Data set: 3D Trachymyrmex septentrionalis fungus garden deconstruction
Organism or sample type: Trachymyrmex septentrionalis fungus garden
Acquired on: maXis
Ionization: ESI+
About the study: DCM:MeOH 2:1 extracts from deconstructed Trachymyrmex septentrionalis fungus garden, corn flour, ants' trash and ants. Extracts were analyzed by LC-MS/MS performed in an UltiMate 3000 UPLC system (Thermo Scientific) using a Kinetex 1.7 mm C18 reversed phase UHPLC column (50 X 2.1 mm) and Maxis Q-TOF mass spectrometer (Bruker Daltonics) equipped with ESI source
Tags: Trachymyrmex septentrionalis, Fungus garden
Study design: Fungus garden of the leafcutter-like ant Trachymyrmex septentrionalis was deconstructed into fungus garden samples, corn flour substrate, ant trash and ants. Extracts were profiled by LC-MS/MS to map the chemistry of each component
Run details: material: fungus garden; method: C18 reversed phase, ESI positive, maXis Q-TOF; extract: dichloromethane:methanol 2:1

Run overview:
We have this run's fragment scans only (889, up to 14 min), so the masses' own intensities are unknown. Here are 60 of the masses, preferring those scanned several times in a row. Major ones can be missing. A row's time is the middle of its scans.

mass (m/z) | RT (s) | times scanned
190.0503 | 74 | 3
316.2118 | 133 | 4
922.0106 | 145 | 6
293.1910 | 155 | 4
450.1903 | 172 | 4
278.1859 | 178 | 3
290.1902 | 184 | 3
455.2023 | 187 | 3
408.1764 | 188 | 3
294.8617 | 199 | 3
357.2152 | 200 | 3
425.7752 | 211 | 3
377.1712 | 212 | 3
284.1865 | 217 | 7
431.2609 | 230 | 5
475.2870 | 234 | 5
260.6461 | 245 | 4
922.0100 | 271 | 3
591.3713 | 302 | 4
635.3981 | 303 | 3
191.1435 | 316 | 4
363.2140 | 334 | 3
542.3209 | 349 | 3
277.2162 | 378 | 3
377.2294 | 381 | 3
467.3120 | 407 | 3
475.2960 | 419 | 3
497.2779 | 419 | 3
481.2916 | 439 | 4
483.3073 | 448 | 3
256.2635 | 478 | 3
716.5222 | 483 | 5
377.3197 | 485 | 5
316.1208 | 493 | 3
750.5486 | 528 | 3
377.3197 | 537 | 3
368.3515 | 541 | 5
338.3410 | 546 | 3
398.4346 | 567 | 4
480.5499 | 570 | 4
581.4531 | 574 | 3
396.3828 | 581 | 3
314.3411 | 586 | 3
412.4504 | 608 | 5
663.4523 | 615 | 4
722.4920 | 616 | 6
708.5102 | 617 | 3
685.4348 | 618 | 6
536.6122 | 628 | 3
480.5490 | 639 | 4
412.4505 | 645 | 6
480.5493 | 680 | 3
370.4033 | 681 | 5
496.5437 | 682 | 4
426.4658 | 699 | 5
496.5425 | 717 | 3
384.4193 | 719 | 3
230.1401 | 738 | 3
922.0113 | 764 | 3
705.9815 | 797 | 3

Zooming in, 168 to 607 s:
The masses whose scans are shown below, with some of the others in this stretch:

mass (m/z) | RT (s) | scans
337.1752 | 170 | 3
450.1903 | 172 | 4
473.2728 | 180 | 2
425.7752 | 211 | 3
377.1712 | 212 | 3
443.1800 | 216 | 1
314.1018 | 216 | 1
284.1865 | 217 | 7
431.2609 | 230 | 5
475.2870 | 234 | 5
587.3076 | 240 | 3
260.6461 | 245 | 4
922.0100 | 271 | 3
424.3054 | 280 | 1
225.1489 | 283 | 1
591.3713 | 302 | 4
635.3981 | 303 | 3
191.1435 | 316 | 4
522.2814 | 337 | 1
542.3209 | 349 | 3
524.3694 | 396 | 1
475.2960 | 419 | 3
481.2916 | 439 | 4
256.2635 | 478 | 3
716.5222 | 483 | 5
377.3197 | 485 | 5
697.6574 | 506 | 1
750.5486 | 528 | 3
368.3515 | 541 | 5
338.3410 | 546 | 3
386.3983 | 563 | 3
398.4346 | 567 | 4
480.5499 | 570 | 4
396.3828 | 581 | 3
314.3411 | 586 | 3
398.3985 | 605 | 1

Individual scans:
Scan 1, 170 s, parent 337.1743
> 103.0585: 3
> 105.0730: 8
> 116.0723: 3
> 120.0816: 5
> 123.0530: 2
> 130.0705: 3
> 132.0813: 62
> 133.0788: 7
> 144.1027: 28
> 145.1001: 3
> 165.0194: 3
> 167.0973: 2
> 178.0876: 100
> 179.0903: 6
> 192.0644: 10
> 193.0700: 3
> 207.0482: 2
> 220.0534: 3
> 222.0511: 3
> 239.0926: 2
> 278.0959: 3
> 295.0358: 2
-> Likely formula C17H24N2O5 ([M+H]+, ion C17H25N2O5+). Likely class: Carboxylic acids and derivatives.
Assigned peaks: m/z 120.0816 C8H10N+ | m/z 132.0813 C9H10N+ | m/z 144.1027 C7H14NO2+ | m/z 178.0876 C10H12NO2+
Candidates for C17H24N2O5 [M+H]+, with the chance of each: CC(C)CC(NC(=O)C(Cc1ccccc1)NCC(=O)O)C(=O)O: 0.34 | none of these: 0.66

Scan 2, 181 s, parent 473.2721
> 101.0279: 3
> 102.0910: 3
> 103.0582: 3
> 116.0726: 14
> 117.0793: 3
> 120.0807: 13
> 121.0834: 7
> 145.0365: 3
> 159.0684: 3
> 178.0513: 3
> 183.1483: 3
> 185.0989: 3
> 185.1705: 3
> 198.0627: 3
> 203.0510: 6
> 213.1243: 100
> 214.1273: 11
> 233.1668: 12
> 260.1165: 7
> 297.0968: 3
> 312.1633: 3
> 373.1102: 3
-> Likely formula C25H36N4O5 ([M+H]+, ion C25H37N4O5+).
Assigned peaks: m/z 120.0807 C8H10N+ | m/z 213.1243 C10H17N2O3+ | m/z 233.1668 C14H21N2O+
Candidates for C25H36N4O5 [M+H]+, with the chance of each: Ile-Phe-Pro-Pro, CCC(C)C(N)C(=O)NC(Cc1ccccc1)C(=O)N1CCCC1C(=O)N1CCCC1C(=O)O: 0.11 | CCC(C)C(NC(=O)C(N)Cc1ccccc1)C(=O)N1CCCC1C(=O)N1CCCC1C(=O)O (in silico): 0.11 | CC(C)CC(NC(=O)C(N)Cc1ccccc1)C(=O)N1CCCC1C(=O)N1CCCC1C(=O)O (in silico): 0.09 | none of these: 0.69

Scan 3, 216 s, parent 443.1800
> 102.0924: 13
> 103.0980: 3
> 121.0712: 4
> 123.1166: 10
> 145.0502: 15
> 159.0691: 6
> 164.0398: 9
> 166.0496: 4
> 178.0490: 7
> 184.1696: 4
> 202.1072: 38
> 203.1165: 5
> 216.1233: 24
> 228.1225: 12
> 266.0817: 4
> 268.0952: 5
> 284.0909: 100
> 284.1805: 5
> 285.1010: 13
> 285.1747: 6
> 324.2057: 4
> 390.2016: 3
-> By mass alone: 123.1166 C9H15+, 102.0924 C5H12NO+.

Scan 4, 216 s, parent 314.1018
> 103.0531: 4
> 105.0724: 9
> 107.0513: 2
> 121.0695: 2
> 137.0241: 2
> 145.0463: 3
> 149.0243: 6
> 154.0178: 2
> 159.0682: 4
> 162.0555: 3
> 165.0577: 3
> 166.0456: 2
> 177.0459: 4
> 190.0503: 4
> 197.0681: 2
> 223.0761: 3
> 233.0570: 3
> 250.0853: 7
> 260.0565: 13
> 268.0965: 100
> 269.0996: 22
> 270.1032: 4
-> Likely formula C17H15NO5 ([M+H]+, ion C17H16NO5+).
Assigned peaks: m/z 149.0243 C8H5O3+ | m/z 190.0503 C10H8NO3+ | m/z 260.0565 C13H10NO5+ (C4H6 lost) | m/z 268.0965 C16H14NO3+ (CH2O2 lost)
Candidates for C17H15NO5 [M+H]+, with the chance of each: O=C(O)C(Cc1ccccc1)N1Cc2c(O)cc(O)cc2C1=O (in silico): 0.19 | none of these: 0.81

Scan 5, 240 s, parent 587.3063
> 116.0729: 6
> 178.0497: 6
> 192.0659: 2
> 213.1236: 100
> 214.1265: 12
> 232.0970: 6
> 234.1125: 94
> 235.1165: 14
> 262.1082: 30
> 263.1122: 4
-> The ion is C30H43N4O8+. Another ion of the same compound would help confirm this.
Assigned peaks: m/z 178.0497 C9H8NO3+ | m/z 213.1236 C10H17N2O3+ | m/z 232.0970 C13H14NO3+ | m/z 234.1125 C13H16NO3+ | m/z 262.1082 C14H16NO4+

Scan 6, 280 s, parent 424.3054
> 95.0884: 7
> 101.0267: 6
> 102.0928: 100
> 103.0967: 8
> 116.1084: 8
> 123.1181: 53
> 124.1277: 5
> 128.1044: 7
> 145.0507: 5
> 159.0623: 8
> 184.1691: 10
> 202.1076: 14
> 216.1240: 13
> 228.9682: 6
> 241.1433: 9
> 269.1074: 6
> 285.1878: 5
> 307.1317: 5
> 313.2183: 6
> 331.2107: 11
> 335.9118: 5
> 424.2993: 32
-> The ion is C24H42NO5+.
Assigned peaks: m/z 102.0928 C5H12NO+ | m/z 116.1084 C6H14NO+ | m/z 123.1181 C9H15+ | m/z 145.0507 C6H9O4+ | m/z 184.1691 C11H22NO+ | m/z 202.1076 C9H16NO4+ | m/z 216.1240 C10H18NO4+ | m/z 241.1433 C13H21O4+ | m/z 313.2183 C21H29O2+

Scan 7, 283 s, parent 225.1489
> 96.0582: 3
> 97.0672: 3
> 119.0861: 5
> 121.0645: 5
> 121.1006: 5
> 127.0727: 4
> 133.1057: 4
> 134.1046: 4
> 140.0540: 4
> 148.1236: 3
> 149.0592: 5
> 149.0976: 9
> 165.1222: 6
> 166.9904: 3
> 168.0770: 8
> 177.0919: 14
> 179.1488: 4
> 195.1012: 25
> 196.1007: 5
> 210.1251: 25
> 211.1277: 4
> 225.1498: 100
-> The ion is C13H21O3+.
Assigned peaks: m/z 119.0861 C9H11+ | m/z 121.0645 C8H9O+ | m/z 121.1006 C9H13+ | m/z 149.0976 C10H13O+ (C3H8O2 lost) | m/z 177.0919 C11H13O2+ | m/z 195.1012 C11H15O3+ (C2H6 lost) | m/z 210.1251 C12H18O3+• | m/z 225.1498 C13H21O3+ (precursor)

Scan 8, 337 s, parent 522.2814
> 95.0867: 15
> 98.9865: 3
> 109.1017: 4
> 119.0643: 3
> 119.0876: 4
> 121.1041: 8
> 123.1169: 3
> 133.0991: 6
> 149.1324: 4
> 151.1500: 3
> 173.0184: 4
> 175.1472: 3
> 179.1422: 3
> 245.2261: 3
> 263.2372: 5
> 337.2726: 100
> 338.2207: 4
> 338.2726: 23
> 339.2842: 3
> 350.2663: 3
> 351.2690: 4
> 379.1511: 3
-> The ion is C24H45NO9P+.
Assigned peaks: m/z 95.0867 C7H11+ | m/z 263.2372 C18H31O+ | m/z 337.2726 C21H37O3+

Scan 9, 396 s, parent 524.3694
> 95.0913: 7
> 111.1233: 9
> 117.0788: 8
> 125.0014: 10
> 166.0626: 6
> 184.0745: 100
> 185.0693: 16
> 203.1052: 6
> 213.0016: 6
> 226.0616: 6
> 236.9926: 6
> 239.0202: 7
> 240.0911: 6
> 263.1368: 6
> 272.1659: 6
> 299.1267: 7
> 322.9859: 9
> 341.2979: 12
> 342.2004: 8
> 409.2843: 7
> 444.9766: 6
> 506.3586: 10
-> The ion is C26H55NO7P+. Likely class: Glycerophospholipids.
Assigned peaks: m/z 125.0014 C2H6O4P+ | m/z 166.0626 C5H13NO3P+ | m/z 184.0745 C5H15NO4P+ | m/z 185.0693 C8H11NO4+• | m/z 272.1659 C17H22NO2+ | m/z 299.1267 C11H24O7P+

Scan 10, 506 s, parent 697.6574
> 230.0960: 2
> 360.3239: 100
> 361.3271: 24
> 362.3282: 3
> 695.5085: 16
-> The ion is C44H86N2NaO2+. Another ion of the same compound would help confirm this.
Assigned peaks: m/z 360.3239 C22H43NNaO+

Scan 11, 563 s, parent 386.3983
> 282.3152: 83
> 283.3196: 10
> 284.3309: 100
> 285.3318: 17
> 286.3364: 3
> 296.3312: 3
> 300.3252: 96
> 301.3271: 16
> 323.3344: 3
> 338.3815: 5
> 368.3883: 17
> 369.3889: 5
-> Likely formula C24H51NO2 ([M+H]+, ion C24H52NO2+).
Assigned peaks: m/z 282.3152 C19H40N+ | m/z 284.3309 C19H42N+ | m/z 300.3252 C19H42NO+ (C5H10O lost) | m/z 338.3815 C23H48N+ (CH4O2 lost) | m/z 368.3883 C24H50NO+ (H2O lost)

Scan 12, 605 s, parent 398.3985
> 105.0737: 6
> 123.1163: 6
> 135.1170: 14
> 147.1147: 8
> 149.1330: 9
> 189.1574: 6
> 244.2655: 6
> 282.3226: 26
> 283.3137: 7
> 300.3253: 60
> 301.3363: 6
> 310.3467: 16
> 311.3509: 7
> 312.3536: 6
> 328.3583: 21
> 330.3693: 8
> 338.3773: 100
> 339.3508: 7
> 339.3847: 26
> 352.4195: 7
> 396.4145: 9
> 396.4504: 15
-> The ion is C25H52NO2+.
Assigned peaks: m/z 123.1163 C9H15+ | m/z 135.1170 C10H15+ | m/z 149.1330 C11H17+ | m/z 244.2655 C15H34NO+ | m/z 300.3253 C19H42NO+ (C6H10O lost) | m/z 310.3467 C21H44N+ (C4H8O2 lost) | m/z 328.3583 C21H46NO+ (C4H6O lost) | m/z 338.3773 C23H48N+ (C2H4O2 lost)

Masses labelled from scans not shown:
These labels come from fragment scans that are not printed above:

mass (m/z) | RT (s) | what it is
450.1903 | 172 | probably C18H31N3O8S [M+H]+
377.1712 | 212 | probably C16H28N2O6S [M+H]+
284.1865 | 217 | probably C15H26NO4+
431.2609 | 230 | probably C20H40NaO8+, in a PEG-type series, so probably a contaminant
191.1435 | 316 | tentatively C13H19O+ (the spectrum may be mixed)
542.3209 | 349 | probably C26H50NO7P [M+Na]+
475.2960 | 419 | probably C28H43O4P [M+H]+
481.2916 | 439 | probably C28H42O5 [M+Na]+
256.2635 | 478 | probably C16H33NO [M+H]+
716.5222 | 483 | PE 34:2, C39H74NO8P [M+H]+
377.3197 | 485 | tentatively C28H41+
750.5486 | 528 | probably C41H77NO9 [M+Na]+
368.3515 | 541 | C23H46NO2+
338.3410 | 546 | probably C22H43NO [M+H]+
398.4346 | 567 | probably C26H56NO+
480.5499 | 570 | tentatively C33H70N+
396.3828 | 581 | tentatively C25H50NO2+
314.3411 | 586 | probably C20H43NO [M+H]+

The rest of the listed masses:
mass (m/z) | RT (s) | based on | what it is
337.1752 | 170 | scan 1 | probably C17H24N2O5 [M+H]+
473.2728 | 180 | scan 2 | probably C25H36N4O5 [M+H]+
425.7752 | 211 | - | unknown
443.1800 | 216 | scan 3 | unknown
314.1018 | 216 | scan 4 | probably C17H15NO5 [M+H]+
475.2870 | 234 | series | probably an ethoxylated polymer, in a series with steps of C2H4O
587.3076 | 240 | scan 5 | probably C30H43N4O8+
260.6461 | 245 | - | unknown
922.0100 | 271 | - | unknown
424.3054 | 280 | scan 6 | C24H42NO5+
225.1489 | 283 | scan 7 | C13H21O3+
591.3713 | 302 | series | probably an ethoxylated polymer, in a series with steps of C2H4O
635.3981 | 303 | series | probably an ethoxylated polymer, in a series with steps of C2H4O
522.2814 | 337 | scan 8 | C24H45NO9P+
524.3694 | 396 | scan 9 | C26H55NO7P+
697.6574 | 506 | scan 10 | probably C44H86N2NaO2+
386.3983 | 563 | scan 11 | probably C24H51NO2 [M+H]+
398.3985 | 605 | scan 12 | C25H52NO2+